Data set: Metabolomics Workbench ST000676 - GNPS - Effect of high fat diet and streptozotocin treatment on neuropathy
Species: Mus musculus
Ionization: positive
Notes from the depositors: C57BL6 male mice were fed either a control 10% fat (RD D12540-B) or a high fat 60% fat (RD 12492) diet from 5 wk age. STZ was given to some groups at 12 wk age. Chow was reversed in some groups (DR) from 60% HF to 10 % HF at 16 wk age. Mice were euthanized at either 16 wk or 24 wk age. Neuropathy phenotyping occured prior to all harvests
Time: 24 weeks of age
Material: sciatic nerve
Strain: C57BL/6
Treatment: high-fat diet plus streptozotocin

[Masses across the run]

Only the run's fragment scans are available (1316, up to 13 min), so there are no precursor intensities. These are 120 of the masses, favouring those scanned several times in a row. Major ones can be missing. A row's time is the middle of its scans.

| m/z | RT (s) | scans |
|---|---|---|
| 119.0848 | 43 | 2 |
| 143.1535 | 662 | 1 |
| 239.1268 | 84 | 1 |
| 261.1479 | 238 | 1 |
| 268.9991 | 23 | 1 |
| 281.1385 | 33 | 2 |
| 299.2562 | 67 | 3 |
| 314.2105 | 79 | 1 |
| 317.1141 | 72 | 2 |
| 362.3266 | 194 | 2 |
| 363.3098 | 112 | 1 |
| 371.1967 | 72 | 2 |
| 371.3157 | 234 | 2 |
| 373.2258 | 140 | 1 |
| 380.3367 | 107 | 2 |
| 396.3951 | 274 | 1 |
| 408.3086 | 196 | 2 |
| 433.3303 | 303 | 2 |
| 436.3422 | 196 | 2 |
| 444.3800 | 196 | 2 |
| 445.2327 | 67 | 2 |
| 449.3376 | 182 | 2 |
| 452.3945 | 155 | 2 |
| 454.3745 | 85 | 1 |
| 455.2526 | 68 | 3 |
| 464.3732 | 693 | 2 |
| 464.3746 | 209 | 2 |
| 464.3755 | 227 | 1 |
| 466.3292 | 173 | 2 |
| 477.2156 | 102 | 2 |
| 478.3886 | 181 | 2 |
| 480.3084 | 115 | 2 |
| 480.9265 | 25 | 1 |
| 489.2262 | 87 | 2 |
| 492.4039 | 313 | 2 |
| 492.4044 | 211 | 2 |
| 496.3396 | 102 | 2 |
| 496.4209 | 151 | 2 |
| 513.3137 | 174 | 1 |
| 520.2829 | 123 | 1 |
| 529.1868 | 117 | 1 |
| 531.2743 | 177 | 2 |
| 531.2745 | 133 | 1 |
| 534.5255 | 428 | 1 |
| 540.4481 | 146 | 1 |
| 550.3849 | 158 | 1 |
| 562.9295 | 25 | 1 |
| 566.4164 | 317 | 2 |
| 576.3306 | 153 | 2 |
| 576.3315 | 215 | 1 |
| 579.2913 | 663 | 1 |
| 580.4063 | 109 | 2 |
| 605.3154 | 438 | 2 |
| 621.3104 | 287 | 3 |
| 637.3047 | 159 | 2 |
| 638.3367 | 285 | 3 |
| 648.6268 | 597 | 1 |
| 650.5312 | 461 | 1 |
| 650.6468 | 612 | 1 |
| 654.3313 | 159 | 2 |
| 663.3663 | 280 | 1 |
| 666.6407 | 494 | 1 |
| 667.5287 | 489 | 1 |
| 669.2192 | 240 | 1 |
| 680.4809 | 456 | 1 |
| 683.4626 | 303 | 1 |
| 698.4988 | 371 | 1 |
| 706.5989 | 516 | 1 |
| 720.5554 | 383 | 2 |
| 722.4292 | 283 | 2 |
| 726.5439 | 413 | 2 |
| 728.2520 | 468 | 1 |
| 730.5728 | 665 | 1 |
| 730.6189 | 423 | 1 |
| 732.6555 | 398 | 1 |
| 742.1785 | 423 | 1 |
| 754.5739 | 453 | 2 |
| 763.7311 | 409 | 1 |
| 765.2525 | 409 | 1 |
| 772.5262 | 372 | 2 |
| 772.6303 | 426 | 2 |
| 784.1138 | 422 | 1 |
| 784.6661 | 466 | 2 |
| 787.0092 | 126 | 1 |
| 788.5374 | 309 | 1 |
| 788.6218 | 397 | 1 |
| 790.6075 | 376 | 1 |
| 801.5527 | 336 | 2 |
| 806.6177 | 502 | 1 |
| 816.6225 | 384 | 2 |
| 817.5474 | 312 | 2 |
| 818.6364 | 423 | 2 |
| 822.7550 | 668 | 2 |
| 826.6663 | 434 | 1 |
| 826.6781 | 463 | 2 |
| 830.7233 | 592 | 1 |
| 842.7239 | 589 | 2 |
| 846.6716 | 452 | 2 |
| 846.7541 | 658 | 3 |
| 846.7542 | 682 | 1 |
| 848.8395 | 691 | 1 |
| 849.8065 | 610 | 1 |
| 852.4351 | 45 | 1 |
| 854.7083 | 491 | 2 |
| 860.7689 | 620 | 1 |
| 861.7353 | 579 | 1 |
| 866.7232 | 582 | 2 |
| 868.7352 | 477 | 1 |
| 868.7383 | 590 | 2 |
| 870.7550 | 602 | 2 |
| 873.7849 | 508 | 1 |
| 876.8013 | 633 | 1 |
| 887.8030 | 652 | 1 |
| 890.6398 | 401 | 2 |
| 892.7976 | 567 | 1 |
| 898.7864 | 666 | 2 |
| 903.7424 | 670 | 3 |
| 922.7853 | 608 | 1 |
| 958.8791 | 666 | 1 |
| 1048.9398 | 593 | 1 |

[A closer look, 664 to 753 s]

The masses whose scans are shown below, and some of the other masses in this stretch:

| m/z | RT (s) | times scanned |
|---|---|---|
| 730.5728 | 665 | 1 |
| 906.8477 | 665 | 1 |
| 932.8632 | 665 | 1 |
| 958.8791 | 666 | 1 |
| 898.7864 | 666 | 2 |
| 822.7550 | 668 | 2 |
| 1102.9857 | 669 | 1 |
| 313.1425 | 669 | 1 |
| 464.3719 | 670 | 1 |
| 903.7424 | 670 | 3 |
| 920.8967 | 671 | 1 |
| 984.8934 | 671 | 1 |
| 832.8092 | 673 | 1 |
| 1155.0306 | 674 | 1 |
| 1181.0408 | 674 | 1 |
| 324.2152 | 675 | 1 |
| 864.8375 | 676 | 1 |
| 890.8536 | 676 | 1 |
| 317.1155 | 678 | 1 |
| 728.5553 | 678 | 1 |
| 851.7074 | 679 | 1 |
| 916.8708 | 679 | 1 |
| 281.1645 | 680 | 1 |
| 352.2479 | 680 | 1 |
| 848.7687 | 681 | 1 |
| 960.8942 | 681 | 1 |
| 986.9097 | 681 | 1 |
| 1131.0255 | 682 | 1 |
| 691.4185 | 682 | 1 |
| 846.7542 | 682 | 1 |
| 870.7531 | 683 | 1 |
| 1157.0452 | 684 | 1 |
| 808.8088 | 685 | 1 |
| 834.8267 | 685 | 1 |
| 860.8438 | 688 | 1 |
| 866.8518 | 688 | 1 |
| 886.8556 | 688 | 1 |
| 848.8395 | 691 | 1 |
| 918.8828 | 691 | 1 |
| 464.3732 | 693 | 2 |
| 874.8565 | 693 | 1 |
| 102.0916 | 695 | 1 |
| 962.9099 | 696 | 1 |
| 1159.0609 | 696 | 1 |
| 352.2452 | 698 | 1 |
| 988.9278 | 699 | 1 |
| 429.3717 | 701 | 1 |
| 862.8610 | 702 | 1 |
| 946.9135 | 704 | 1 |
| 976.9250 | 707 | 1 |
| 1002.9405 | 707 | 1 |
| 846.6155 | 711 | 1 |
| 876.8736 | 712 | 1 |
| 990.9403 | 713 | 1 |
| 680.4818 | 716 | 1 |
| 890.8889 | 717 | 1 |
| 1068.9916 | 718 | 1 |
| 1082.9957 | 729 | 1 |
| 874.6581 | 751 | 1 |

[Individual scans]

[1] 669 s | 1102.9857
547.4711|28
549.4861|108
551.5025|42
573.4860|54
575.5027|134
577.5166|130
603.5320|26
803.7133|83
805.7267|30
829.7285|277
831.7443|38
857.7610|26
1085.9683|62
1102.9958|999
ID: Best ion formula, uncertain: C69H132NO8+.

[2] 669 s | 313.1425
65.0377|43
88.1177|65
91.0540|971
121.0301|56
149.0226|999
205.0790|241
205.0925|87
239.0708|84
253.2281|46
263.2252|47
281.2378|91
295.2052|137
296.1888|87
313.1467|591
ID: Formula candidates: C19H21O4+ 0.61. Under C19H21O4+: fragment formulas: 239.0708 C15H11O3+, 149.0226 C8H5O3+, 91.0540 C7H7+, 65.0377 C5H5+. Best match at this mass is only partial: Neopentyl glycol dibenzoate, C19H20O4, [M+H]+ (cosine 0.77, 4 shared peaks).

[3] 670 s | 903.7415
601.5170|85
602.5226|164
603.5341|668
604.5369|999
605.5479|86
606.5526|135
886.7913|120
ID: Best ion formula, uncertain: C57H100NaO6+.

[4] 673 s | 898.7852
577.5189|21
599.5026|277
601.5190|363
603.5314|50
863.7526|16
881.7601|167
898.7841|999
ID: [M+NH4]+ of TG 54:5, C57H100O6 (rule-based lipid annotation).
Peak assignments:
577.5189 = C37H69O4+
599.5026 = C39H67O4+
601.5190 = C39H69O4+
603.5314 = C39H71O4+
881.7601 = C57H101O6+ (loss of NH3)
898.7841 = C57H104NO6+ (precursor)

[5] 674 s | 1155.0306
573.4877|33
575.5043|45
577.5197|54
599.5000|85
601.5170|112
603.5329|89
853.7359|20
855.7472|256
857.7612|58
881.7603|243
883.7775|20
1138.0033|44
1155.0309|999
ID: Precursor loses NH3 to 1138.0033. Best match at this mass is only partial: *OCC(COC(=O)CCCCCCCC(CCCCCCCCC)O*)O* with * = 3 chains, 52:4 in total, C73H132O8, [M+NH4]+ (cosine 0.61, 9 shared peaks).

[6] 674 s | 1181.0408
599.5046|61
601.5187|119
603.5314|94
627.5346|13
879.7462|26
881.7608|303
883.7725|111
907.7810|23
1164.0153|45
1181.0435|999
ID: Best ion formula, uncertain: C75H138NO8+. (p = 0.65). Likely class: Glycerolipids.
Peak assignments:
879.7462 = C57H99O6+
881.7608 = C57H101O6+
883.7725 = C57H103O6+
1164.0153 = C75H135O8+ (loss of NH3)
1181.0435 = C75H138NO8+ (precursor)

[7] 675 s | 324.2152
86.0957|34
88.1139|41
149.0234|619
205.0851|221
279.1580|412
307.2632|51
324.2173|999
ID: Best ion formula, uncertain: C18H30NO4+. This scan alone may not settle the call. (p = 0.78).
Peak assignments:
86.0957 = C5H12N+
149.0234 = C8H5O3+
279.1580 = C16H23O4+ (loss of C2H7N)
324.2173 = C18H30NO4+ (precursor)

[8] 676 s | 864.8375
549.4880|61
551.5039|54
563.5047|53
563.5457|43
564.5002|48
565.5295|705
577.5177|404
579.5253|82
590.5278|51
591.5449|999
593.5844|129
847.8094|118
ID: Best ion formula, uncertain: C55H110NO5+. This scan alone may not settle the call.

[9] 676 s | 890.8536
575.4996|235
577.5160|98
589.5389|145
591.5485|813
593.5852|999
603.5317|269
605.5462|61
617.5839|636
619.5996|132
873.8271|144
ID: Best ion formula, uncertain: C57H112NO5+.
Peak assignments:
577.5160 = C37H69O4+
589.5389 = C38H71NO3+•
593.5852 = C39H77O3+
605.5462 = C39H73O4+
617.5839 = C41H77O3+
619.5996 = C41H79O3+
873.8271 = C57H109O5+ (loss of NH3)

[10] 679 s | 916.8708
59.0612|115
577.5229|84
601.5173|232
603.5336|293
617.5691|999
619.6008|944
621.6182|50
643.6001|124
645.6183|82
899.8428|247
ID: Best ion formula, uncertain: C59H114NO5+. (p = 0.89).
Peak assignments:
603.5336 = C39H71O4+
617.5691 = C40H75NO3+•
619.6008 = C41H79O3+
621.6182 = C41H81O3+
643.6001 = C43H79O3+
645.6183 = C43H81O3+
899.8428 = C59H111O5+ (loss of NH3)

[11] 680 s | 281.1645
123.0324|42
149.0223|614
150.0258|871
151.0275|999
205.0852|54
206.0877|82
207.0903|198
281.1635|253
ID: Best ion formula, uncertain: C16H23O4+. What was isolated is the M+2 isotope of that ion.

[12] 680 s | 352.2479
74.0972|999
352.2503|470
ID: The ion is C20H34NO4+. This scan alone may not settle the call. (p = 0.94).
Peak assignments:
74.0972 = C4H12N+
352.2503 = C20H34NO4+ (precursor)

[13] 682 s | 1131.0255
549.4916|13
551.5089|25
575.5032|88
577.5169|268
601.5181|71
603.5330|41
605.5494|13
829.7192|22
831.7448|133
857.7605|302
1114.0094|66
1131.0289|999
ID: Ion C71H136NO8+, likely [M+NH4]+ of C71H132O8; structure open.

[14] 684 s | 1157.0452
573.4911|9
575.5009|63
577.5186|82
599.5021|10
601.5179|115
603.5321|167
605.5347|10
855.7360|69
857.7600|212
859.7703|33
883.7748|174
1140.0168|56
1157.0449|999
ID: Ion C73H138NO8+, likely [M+NH4]+ of C73H134O8; structure open.

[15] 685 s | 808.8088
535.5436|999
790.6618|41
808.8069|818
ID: Ion C52H106NO4+, likely [M+NH4]+ of C52H102O4; structure open. (p = 0.81).
Peak assignments:
535.5436 = C36H71O2+
808.8069 = C52H106NO4+ (precursor)
Possible structures for C52H102O4 [M+NH4]+ (probability):
2-hexadecanoyloxyicosyl hexadecanoate, CCCCCCCCCCCCCCCCCCC(COC(=O)CCCCCCCCCCCCCCC)OC(=O)CCCCCCCCCCCCCCC: 14%
CCCCCCCCCCCCCCCCCCOC(=O)CCCCCCCCCCC(CCCCCC)OC(=O)CCCCCCCCCCCCCCC (in silico): 3%
none of these: 83%

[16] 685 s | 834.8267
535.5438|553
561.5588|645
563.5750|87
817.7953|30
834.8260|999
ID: Best ion formula, uncertain: C54H108NO4+. (p = 0.63). Likely class: Fatty Acyls.
Peak assignments:
535.5438 = C36H71O2+
561.5588 = C38H73O2+
563.5750 = C38H75O2+
817.7953 = C54H105O4+ (loss of NH3)
834.8260 = C54H108NO4+ (precursor)

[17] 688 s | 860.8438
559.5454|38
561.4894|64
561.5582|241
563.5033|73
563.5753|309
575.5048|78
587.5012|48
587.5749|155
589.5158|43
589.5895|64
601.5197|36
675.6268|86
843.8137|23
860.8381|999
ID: Best ion formula, uncertain: C56H110NO4+. (p = 0.52).
Peak assignments:
559.5454 = C38H71O2+
561.5582 = C38H73O2+
563.5033 = C36H67O4+
563.5753 = C38H75O2+
587.5749 = C40H75O2+
589.5895 = C40H77O2+
675.6268 = C44H83O4+ (loss of C12H27N)
843.8137 = C56H107O4+ (loss of NH3)
860.8381 = C56H110NO4+ (precursor)

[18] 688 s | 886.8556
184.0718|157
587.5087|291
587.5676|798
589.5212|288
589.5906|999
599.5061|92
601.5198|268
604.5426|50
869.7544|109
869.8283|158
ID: Best ion formula, uncertain: C58H112NO4+. This ion alone may not settle the call.

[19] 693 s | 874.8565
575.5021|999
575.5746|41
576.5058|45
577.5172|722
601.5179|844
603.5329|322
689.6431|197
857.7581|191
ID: Best ion formula, uncertain: C57H112NO4+. This ion alone may not settle the call.

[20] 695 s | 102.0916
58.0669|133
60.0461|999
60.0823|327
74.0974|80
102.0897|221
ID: Best ion formula, uncertain: C5H12NO+.

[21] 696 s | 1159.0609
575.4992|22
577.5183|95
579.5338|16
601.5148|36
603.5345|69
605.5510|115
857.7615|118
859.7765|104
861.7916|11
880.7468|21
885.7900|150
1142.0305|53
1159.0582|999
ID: Ion C73H140NO8+, likely [M+NH4]+ of C73H136O8; structure open. (p = 0.97).
Peak assignments:
857.7615 = C55H101O6+
859.7765 = C55H103O6+
861.7916 = C55H105O6+
885.7900 = C57H105O6+
1142.0305 = C73H137O8+ (loss of NH3)
1159.0582 = C73H140NO8+ (precursor)
Possible structures for C73H136O8 [M+NH4]+ (probability):
CCCCCCCCC=CCCCCCCCC(=O)OCC(COC(=O)CCCCCCCCCCCCCCC)OC(=O)CCCCCCCC(CCCCCCCCC)OC(=O)CCCCCCCC=CCCCCCCCC: 9%
CCCCCC=CCC=CCCCCCCCC(=O)OCC(COC(=O)CCCCCCCCCCCCCCCCC)OC(=O)CCCCCCCC(CCCCCCCCC)OC(=O)CCCCCCCCCCCCCCC: 5%
CCCCCC=CCC=CCCCCCCCC(=O)OC(COC(=O)CCCCCCCCCCCCCCCCC)COC(=O)CCCCCCCC(CCCCCCCCC)OC(=O)CCCCCCCCCCCCCCC (in silico): 3%
none of these: 83%

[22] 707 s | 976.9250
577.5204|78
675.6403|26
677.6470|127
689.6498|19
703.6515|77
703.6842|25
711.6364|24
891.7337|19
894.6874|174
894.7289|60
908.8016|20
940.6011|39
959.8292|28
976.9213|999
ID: The ion is C62H122NO6+.

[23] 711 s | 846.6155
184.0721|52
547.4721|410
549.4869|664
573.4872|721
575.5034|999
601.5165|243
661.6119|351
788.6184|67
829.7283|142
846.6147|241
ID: Best ion formula, uncertain: C46H89NO10P+. (p = 0.89).
Peak assignments:
184.0721 = C5H15NO4P+
547.4721 = C35H63O4+
549.4869 = C35H65O4+
573.4872 = C37H65O4+
575.5034 = C37H67O4+
601.5165 = C39H69O4+
661.6119 = C43H81O4+ (loss of C3H8NO6P)
846.6147 = C46H89NO10P+ (precursor)

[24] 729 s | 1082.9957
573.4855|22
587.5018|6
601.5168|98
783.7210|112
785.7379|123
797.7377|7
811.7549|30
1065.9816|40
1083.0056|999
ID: Best ion formula, uncertain: C70H132NO6+. (p = 0.58).
Peak assignments:
601.5168 = C39H69O4+
783.7210 = C52H95O4+
785.7379 = C52H97O4+
797.7377 = C53H97O4+
811.7549 = C54H99O4+
1065.9816 = C70H129O6+ (loss of NH3)
1083.0056 = C70H132NO6+ (precursor)

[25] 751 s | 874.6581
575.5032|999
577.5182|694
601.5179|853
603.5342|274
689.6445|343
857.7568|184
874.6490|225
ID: Best ion formula, uncertain: C48H93NO10P+. (p = 0.69).
Peak assignments:
575.5032 = C37H67O4+
577.5182 = C37H69O4+
601.5179 = C39H69O4+
603.5342 = C39H71O4+
689.6445 = C45H85O4+ (loss of C3H8NO6P)
874.6490 = C48H93NO10P+ (precursor)

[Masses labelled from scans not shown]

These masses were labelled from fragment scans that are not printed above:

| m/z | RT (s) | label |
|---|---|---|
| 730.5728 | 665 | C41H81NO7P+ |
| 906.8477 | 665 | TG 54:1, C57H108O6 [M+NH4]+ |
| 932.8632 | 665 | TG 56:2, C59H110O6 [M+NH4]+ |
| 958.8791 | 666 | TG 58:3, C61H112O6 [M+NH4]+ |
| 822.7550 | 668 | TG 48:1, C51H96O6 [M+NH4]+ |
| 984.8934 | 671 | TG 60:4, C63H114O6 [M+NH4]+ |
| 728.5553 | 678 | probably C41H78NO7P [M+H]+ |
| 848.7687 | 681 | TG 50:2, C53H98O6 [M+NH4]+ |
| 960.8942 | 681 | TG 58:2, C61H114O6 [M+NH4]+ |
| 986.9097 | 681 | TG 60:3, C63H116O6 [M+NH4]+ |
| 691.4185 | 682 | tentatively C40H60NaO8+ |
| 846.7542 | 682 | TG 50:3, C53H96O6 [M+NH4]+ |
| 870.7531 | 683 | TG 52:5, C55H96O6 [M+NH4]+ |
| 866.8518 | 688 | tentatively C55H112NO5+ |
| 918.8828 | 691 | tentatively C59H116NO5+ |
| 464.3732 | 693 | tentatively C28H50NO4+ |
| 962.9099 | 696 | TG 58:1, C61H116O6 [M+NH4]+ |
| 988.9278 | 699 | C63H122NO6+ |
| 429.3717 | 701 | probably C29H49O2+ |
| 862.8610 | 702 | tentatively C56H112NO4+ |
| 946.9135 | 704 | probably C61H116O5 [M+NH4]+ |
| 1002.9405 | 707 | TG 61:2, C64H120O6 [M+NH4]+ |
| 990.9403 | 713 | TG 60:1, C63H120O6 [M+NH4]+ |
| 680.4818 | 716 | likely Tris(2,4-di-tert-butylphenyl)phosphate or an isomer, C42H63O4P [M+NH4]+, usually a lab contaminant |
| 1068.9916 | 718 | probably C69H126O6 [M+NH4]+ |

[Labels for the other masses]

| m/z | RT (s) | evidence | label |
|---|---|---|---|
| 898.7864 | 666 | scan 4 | TG 54:5, C57H100O6 [M+NH4]+ |
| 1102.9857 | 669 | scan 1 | tentatively C69H132NO8+ |
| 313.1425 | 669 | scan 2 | unlabelled |
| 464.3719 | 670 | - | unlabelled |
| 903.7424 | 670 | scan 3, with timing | probably [M+Na]+ of the molecule that gives 898.7864 (TG 54:5) |
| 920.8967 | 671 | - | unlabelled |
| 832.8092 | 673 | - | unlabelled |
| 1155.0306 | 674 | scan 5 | unlabelled |
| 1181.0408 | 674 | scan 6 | tentatively C75H138NO8+ |
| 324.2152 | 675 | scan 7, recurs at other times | tentatively C18H30NO4+ (perhaps background, or a peak's tail) |
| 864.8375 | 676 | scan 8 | tentatively C55H110NO5+ |
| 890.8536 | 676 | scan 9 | tentatively C57H112NO5+ |
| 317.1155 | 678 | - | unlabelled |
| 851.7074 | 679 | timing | probably [M+Na]+ of the molecule that gives 846.7542 (TG 50:3) |
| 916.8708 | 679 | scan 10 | tentatively C59H114NO5+ |
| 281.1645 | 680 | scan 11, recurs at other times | perhaps an isotope peak of C16H23O4+ (perhaps background, or a peak's tail) |
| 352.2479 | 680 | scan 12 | probably C20H34NO4+ |
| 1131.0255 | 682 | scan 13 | probably C71H132O8 [M+NH4]+ |
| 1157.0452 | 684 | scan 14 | probably C73H134O8 [M+NH4]+ |
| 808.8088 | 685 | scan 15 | probably C52H102O4 [M+NH4]+ |
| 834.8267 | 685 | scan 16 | tentatively C54H108NO4+ |
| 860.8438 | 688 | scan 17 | tentatively C56H110NO4+ |
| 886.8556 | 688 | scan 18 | tentatively C58H112NO4+ |
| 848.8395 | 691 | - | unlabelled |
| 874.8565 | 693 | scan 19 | tentatively C57H112NO4+ |
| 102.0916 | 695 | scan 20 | tentatively C5H12NO+ |
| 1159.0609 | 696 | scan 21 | probably C73H136O8 [M+NH4]+ |
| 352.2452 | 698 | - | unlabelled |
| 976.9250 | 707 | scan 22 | probably C62H122NO6+ |
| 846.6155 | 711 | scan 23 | tentatively C46H89NO10P+ |
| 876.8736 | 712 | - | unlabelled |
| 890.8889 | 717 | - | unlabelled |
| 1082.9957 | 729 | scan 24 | tentatively C70H132NO6+ |
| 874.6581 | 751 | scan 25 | tentatively C48H93NO10P+ |

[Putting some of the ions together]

- At 666 s, 2 masses probably come from one molecule, TG 54:5 (C57H100O6): 898.7864 [M+NH4]+ and 903.7424 [M+Na]+.
- At 682 s, 2 masses probably come from one molecule, TG 50:3 (C53H96O6): 846.7542 [M+NH4]+ and 851.7074 [M+Na]+.